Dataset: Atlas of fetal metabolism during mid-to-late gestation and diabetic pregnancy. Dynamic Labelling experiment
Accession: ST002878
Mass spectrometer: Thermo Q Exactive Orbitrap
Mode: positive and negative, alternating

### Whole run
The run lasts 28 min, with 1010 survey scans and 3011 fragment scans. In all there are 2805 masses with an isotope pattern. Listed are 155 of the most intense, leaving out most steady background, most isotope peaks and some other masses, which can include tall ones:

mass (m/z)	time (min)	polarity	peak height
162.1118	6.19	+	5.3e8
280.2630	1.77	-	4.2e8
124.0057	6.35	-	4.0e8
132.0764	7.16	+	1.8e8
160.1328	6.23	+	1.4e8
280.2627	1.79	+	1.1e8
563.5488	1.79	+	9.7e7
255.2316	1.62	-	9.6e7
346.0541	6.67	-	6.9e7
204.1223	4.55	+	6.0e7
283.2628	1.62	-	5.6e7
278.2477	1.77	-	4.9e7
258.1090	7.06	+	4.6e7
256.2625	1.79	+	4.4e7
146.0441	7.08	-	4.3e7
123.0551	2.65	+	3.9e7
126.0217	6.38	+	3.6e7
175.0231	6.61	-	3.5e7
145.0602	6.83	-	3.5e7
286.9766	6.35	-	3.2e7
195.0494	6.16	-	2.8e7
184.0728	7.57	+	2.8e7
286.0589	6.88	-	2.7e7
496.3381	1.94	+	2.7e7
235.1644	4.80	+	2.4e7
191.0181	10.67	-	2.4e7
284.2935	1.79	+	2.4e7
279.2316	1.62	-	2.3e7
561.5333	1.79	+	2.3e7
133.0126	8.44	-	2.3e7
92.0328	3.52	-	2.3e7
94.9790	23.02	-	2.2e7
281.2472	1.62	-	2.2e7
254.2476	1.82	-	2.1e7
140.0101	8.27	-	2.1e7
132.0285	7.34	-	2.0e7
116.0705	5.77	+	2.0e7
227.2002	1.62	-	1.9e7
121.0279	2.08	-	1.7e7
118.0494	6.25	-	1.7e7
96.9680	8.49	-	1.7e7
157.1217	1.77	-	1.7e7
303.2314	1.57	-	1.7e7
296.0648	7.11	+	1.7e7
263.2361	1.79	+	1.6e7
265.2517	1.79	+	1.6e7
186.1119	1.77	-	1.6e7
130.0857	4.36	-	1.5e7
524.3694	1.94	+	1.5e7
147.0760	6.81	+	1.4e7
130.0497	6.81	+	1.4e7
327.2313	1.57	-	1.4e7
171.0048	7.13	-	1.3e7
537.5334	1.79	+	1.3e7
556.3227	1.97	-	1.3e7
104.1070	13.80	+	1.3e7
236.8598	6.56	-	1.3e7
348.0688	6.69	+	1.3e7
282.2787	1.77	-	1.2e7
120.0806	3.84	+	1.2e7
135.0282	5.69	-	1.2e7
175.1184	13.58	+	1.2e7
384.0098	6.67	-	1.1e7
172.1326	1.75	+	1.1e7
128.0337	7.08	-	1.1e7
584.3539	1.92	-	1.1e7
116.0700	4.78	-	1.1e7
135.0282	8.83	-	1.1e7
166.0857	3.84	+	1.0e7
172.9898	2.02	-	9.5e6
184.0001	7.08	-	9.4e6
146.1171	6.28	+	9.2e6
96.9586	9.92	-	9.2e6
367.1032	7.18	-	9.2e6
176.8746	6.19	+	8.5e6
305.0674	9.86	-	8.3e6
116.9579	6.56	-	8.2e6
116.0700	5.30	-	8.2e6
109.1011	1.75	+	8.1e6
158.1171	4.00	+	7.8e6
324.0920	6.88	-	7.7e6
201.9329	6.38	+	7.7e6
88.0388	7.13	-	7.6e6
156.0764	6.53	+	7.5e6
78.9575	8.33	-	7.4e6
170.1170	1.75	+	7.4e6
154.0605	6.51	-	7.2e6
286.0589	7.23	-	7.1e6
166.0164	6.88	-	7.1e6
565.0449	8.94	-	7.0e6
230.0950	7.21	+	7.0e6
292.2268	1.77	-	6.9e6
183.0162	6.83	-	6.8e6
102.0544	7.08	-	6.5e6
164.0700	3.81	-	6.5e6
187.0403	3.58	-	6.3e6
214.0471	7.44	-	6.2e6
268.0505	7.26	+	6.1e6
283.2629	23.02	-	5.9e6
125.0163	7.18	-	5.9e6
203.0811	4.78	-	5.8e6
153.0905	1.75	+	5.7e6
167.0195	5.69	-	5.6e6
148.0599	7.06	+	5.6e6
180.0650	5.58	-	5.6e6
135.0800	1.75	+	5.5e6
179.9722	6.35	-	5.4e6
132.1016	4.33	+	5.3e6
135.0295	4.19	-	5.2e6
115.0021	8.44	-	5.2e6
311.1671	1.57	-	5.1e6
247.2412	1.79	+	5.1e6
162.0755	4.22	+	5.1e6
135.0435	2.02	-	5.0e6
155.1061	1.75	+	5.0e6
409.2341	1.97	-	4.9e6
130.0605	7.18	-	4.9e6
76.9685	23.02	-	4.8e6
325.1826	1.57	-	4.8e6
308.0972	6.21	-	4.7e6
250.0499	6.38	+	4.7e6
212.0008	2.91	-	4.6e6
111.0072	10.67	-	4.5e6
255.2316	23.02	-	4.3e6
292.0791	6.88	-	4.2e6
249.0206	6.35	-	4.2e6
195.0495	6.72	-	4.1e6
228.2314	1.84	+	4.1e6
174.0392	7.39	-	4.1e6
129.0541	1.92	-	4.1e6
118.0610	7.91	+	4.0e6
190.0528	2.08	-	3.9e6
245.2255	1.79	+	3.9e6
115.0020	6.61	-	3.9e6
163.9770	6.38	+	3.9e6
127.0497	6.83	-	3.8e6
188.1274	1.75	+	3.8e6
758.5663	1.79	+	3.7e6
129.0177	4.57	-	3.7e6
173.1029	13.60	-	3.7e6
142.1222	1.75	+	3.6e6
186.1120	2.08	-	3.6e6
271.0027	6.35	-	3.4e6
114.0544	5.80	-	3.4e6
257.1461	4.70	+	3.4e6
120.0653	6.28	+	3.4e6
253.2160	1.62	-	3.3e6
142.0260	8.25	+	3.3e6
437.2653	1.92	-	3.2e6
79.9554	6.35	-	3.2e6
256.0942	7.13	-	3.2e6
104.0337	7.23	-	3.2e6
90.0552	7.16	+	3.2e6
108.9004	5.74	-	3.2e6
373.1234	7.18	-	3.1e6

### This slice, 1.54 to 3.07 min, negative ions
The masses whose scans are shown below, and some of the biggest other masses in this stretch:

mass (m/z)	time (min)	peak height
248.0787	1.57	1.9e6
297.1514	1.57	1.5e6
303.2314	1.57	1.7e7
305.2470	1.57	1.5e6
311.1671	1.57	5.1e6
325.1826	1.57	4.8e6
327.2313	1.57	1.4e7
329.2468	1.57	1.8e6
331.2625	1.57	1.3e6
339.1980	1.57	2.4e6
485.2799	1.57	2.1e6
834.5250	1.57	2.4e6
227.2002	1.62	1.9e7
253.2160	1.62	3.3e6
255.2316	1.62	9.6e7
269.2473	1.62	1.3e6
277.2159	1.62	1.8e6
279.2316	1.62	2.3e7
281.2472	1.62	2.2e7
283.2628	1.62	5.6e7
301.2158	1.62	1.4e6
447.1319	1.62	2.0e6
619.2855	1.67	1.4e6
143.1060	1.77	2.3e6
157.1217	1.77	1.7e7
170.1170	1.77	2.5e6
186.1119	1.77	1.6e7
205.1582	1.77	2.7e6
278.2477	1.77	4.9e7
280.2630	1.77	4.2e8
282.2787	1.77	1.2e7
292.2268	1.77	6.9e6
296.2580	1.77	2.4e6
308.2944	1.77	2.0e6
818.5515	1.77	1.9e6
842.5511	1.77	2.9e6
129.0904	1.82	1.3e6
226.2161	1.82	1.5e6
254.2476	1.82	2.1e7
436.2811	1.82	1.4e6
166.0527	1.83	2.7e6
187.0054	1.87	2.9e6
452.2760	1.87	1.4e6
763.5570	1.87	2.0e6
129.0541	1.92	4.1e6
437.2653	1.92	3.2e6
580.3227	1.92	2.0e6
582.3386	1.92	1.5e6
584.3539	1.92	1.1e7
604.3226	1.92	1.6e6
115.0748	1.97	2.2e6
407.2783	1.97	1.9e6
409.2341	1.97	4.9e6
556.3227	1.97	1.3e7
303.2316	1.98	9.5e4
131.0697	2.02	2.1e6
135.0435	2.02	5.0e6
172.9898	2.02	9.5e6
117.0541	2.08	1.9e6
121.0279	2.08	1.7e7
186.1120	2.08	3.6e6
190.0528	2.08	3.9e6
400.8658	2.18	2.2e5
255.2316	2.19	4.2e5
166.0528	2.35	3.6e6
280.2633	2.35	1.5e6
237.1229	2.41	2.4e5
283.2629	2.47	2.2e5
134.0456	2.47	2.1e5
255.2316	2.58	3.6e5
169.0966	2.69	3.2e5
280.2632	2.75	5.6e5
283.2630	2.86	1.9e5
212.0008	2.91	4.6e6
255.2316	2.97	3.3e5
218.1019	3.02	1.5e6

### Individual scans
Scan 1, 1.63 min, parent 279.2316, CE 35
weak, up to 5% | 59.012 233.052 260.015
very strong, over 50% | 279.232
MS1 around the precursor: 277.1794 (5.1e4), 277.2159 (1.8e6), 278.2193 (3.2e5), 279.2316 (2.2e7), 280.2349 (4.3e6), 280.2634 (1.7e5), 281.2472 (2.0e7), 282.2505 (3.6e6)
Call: The ion is C18H31O2-. This scan alone may not settle the call.

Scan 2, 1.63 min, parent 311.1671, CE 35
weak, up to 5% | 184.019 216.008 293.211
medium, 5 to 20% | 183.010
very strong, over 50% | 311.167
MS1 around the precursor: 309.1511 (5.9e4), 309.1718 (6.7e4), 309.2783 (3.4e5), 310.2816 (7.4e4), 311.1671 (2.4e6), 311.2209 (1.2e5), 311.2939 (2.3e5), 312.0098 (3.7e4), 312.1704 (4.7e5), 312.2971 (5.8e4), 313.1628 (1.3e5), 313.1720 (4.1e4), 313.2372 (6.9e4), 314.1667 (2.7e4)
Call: The ion is C17H27O3S-. This scan alone may not settle the call.

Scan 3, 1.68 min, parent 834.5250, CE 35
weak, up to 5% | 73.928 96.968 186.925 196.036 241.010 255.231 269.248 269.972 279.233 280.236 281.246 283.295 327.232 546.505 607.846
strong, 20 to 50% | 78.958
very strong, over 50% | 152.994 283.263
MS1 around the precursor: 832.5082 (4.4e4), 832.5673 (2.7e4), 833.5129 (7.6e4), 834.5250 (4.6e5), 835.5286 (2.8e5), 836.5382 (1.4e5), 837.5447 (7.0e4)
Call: Tentative composition C46H77NO10P-. The call may need more than this one scan. (p = 0.75).
Assigned peaks:
m/z 283.263 C18H35O2-

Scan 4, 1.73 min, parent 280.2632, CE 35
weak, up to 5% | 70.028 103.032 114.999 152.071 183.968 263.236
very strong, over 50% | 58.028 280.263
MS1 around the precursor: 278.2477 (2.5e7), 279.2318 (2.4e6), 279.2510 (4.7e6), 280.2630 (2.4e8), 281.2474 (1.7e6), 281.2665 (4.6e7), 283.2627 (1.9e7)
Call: The ion is C18H34NO-.

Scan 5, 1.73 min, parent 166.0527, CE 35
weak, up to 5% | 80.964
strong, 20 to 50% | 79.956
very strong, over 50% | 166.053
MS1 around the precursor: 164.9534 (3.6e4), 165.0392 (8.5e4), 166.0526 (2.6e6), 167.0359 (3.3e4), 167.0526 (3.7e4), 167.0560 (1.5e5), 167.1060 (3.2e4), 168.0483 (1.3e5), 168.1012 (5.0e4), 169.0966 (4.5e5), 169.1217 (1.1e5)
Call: Likely inorganic or metal-containing ion. This scan alone may not settle the call. (p = 0.78)

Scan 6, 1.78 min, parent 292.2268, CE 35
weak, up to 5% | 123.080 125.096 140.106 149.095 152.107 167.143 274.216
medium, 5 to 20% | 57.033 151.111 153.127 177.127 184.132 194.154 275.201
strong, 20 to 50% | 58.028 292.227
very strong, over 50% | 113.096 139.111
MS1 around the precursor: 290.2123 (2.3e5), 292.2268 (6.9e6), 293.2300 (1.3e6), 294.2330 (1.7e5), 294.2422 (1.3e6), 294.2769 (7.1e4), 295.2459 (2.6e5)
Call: The ion is C18H30NO2-. Some main peaks are unassigned, so the spectrum may be mixed.

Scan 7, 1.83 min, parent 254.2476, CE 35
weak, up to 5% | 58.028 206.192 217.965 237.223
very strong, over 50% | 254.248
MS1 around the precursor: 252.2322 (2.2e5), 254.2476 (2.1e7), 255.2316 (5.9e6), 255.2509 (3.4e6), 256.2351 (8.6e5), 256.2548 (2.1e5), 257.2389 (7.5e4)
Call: C16H32NO-; most likely C16H33NO as [M-H]-. No structure assigned.

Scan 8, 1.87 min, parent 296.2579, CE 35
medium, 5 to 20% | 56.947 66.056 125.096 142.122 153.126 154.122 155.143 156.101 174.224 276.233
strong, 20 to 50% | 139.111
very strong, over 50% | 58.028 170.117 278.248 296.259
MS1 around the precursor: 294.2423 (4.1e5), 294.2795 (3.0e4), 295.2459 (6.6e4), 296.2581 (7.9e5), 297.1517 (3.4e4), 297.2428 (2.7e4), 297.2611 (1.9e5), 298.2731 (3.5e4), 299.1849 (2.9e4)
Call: Tentatively the lipid FA 18:1;O amide (C18H35NO2, [M-H]-).

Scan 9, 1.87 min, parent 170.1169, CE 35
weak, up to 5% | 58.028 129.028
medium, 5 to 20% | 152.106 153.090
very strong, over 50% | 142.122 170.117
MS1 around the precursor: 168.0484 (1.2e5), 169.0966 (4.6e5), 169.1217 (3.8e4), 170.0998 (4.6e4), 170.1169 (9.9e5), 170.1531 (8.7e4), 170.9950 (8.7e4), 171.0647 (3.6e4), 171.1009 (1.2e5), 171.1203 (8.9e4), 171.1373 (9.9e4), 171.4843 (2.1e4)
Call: Neutral losses: NH3 to 153.090, H2O to 152.106, CO to 142.122.

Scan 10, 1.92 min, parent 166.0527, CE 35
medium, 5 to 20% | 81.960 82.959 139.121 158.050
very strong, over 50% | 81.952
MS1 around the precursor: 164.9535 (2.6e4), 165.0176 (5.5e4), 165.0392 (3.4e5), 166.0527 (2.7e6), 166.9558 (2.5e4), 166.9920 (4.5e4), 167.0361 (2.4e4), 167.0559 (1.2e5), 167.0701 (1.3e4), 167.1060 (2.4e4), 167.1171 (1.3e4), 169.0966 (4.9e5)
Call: Likely inorganic or metal-containing ion. (p = 0.80)

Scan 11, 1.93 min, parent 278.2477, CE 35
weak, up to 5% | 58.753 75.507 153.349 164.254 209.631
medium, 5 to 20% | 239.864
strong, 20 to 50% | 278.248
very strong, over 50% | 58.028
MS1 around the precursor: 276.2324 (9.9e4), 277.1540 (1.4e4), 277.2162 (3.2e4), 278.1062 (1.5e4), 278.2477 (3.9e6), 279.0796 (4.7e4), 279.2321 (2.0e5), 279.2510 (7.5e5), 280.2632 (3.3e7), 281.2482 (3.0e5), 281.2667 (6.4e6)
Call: Comes out with scan 8, and the two masses fit one molecule, C18H35NO2, as [M-H]- there and [M-H-H2O]- here. That would make the ion C18H32NO-.

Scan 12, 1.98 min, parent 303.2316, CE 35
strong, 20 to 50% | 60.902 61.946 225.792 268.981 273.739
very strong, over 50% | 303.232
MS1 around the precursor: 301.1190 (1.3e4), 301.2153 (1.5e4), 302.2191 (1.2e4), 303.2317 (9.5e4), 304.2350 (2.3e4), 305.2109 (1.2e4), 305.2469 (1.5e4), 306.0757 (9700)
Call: Tentative composition C20H31O2-. Some main peaks are unassigned, so the spectrum may be mixed.

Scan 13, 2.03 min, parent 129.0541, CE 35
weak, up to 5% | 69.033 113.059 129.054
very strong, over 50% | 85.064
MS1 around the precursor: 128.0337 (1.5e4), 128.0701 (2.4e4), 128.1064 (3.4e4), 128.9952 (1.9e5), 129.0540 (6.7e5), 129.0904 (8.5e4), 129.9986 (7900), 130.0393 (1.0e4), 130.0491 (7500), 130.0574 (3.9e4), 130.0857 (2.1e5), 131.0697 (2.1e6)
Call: C6H9O3-; most likely C6H10O3 as [M-H]-. No structure assigned.

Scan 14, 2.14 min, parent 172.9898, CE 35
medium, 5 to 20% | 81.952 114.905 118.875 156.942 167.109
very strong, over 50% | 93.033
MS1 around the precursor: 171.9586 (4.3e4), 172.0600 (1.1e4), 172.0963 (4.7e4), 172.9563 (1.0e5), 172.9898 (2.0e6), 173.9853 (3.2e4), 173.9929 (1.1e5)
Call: The ion is C6H5O4S-. This scan alone may not settle the call. Some main peaks are unassigned, so the spectrum may be mixed.

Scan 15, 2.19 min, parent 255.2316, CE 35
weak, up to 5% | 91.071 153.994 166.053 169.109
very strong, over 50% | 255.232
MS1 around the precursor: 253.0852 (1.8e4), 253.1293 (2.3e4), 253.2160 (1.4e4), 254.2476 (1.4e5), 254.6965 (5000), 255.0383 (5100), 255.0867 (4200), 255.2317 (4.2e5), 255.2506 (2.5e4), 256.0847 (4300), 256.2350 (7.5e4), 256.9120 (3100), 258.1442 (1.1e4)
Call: Tentative composition C16H31O2-.

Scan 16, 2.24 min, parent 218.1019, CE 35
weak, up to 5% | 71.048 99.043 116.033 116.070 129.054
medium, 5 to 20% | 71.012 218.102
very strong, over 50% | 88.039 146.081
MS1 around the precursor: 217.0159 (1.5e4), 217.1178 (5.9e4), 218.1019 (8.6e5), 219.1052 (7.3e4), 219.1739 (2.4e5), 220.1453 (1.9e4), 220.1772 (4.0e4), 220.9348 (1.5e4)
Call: pantothenic acid, CC(C)(CO)C(O)C(=O)NCCC(=O)O; C9H17NO5, [M-H]-. No standard was run.

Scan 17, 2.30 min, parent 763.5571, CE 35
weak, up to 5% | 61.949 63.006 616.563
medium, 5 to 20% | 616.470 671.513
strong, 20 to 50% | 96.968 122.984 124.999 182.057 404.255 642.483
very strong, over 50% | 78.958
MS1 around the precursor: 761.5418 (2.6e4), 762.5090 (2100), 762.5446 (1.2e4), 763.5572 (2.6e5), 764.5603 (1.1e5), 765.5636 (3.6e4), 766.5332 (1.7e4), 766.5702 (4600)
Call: Tentative composition C40H80N2O9P-. Some main peaks are unassigned, so the spectrum may be mixed.

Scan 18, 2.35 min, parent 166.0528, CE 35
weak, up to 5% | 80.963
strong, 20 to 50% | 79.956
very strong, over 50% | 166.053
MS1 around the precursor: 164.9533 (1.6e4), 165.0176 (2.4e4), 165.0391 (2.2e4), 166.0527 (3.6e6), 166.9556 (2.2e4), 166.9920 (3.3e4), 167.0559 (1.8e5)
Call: Likely inorganic or metal-containing ion. This scan alone may not settle the call. (p = 0.78)

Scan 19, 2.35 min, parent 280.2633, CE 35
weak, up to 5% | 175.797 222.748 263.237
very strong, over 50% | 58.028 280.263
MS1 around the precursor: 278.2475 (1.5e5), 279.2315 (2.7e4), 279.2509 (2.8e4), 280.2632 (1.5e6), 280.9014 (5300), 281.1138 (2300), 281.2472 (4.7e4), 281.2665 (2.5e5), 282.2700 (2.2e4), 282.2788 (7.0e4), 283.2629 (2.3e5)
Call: Tentative composition C18H34NO-.

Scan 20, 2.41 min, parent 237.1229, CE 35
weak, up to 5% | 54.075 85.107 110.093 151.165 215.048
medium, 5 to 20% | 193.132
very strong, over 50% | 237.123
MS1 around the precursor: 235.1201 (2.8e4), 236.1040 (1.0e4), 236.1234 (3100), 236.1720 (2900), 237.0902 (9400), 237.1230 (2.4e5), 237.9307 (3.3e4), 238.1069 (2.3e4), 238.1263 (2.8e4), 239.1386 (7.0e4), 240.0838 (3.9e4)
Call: Tentative composition C12H17N2O3-. This scan alone may not settle the call.

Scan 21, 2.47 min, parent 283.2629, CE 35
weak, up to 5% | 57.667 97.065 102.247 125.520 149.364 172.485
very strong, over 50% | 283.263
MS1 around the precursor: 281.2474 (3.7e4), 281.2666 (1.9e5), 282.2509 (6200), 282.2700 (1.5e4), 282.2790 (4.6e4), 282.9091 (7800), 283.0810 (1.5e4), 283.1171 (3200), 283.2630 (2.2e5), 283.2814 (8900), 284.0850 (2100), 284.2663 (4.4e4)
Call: The ion is C18H35O2-. This scan alone may not settle the call.

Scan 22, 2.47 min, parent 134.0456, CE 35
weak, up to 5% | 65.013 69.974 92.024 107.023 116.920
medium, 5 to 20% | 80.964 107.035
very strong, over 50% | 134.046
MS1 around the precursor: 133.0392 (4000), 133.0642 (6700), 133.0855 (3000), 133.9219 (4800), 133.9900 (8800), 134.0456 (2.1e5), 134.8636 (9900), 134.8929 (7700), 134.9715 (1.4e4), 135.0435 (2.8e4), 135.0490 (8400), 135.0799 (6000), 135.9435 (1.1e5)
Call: Neutral losses: HCN to 107.035. By mass alone: 107.035 C3H7O4-.

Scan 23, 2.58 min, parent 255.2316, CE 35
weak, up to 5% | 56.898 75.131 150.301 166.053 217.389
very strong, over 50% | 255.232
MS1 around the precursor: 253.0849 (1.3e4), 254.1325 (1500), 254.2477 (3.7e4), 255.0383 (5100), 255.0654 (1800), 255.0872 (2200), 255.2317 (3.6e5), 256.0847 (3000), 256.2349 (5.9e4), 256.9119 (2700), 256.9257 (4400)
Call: Tentative composition C16H31O2-. This scan alone may not settle the call.

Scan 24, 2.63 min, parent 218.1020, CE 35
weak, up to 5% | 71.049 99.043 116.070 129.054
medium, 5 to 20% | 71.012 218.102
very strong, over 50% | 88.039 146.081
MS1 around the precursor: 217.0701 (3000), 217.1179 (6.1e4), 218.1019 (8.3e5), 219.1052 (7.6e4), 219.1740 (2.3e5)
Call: pantothenic acid, CC(C)(CO)C(O)C(=O)NCCC(=O)O; C9H17NO5, [M-H]-. No standard was run.

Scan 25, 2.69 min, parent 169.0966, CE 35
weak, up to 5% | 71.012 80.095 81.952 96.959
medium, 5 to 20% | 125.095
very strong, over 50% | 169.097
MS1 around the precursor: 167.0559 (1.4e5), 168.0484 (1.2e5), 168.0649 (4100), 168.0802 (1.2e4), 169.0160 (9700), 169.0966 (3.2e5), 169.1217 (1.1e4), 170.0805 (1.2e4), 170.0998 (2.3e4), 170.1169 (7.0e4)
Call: Tentative composition C8H13N2O2-. The call may need more than this one scan.

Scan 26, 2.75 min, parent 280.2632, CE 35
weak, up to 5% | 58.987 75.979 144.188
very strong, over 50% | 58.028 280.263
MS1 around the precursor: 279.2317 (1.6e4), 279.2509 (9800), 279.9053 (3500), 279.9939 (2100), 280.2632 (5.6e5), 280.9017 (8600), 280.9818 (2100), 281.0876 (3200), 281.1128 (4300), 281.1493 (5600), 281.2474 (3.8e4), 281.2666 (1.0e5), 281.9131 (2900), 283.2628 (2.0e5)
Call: Tentative composition C18H34NO-.

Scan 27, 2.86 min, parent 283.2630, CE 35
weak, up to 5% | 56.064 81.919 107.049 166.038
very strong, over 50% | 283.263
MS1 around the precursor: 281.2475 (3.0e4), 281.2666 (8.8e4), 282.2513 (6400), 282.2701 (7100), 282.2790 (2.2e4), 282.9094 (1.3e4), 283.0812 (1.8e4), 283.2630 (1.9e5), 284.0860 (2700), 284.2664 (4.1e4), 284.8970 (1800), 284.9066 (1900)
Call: Tentative composition C18H35O2-.

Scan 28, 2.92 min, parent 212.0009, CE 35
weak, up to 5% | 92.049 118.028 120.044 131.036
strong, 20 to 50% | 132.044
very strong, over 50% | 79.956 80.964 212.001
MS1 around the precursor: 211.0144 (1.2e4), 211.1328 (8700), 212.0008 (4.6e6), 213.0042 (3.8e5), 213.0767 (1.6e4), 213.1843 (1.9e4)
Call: The ion is C8H6NO4S-. This scan alone may not settle the call. Some main peaks are unassigned, so the spectrum may be mixed.

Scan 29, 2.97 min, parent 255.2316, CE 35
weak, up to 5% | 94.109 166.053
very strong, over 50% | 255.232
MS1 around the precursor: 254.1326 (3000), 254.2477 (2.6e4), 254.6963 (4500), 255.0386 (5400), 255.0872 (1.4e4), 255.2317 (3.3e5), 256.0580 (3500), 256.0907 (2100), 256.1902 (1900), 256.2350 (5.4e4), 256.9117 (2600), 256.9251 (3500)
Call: The ion is C16H31O2-. This scan alone may not settle the call.

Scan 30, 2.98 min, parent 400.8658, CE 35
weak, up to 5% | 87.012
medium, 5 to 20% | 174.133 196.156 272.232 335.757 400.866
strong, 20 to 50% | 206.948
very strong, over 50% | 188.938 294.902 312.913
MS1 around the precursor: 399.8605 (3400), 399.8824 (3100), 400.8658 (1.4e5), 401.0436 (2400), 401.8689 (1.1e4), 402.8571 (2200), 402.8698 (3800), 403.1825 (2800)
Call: Likely inorganic or metal-containing ion. (p = 0.80)

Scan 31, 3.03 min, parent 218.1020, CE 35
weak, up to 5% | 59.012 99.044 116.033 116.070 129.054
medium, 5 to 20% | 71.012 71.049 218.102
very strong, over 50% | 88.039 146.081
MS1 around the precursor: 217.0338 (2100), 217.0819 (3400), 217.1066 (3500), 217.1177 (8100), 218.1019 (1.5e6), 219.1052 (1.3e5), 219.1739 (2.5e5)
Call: pantothenic acid, CC(C)(CO)C(O)C(=O)NCCC(=O)O; C9H17NO5, [M-H]-. No standard was run.

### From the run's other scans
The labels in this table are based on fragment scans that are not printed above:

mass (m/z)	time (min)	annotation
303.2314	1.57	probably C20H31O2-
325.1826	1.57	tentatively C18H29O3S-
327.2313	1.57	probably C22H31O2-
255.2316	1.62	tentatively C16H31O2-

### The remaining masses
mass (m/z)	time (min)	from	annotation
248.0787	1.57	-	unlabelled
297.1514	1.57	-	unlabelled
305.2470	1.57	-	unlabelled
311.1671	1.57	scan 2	probably C17H27O3S-
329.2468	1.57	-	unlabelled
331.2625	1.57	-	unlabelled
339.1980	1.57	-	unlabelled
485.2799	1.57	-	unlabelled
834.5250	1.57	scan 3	tentatively C46H77NO10P-
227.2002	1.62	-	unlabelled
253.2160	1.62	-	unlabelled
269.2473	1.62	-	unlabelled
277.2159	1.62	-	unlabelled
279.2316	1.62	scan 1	probably C18H31O2-
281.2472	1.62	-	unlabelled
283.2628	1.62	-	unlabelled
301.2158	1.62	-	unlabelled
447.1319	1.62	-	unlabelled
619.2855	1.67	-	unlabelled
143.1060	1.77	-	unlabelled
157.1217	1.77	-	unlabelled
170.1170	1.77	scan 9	unlabelled
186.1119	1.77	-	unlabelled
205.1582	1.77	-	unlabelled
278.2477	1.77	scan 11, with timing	probably [M-H-H2O]- of the molecule that gives 296.2580 (tentatively FA 18:1;O amide)
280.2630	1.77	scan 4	probably C18H34NO-
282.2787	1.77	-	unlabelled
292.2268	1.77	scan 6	probably C18H30NO2- (the spectrum may be mixed)
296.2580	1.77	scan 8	tentatively FA 18:1;O amide, C18H35NO2 [M-H]-
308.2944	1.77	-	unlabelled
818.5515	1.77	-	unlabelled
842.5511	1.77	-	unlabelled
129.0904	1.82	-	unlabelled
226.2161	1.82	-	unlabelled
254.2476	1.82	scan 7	probably C16H33NO [M-H]-
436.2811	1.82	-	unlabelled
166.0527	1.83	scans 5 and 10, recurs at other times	probably an inorganic or metal-containing ion (perhaps background, or a peak's tail)
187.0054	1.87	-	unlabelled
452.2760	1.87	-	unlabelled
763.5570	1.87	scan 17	tentatively C40H80N2O9P- (the spectrum may be mixed)
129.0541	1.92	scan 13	probably C6H10O3 [M-H]-
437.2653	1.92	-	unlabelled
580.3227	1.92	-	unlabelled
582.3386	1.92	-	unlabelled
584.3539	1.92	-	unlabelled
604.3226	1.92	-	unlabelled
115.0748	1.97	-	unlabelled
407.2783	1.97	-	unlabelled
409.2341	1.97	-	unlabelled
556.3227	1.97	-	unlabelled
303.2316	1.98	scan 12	tentatively C20H31O2- (the spectrum may be mixed)
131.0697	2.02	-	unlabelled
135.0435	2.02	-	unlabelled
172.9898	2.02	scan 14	probably C6H5O4S- (the spectrum may be mixed)
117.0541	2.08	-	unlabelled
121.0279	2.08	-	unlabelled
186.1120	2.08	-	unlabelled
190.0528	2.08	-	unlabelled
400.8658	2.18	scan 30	probably an inorganic or metal-containing ion
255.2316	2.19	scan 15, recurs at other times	tentatively C16H31O2- (perhaps background, or a peak's tail)
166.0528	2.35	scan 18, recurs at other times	probably an inorganic or metal-containing ion (perhaps background, or a peak's tail)
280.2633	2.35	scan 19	tentatively C18H34NO-
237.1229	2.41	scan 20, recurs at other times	tentatively C12H17N2O3- (perhaps background, or a peak's tail)
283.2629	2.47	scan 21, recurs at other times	probably C18H35O2- (perhaps background, or a peak's tail)
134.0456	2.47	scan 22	unlabelled
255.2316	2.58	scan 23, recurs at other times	tentatively C16H31O2- (perhaps background, or a peak's tail)
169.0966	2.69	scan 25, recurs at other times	tentatively C8H13N2O2- (perhaps background, or a peak's tail)
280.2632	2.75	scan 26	tentatively C18H34NO-
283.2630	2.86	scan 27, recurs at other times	tentatively C18H35O2- (perhaps background, or a peak's tail)
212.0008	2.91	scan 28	probably C8H6NO4S- (the spectrum may be mixed)
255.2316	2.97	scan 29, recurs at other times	probably C16H31O2- (perhaps background, or a peak's tail)
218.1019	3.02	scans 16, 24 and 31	likely pantothenic acid, C9H17NO5 [M-H]-

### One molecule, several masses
- At 1.77 min, 2 masses probably come from one molecule, tentatively FA 18:1;O amide (C18H35NO2): 296.2580 [M-H]- and 278.2477 [M-H-H2O]-.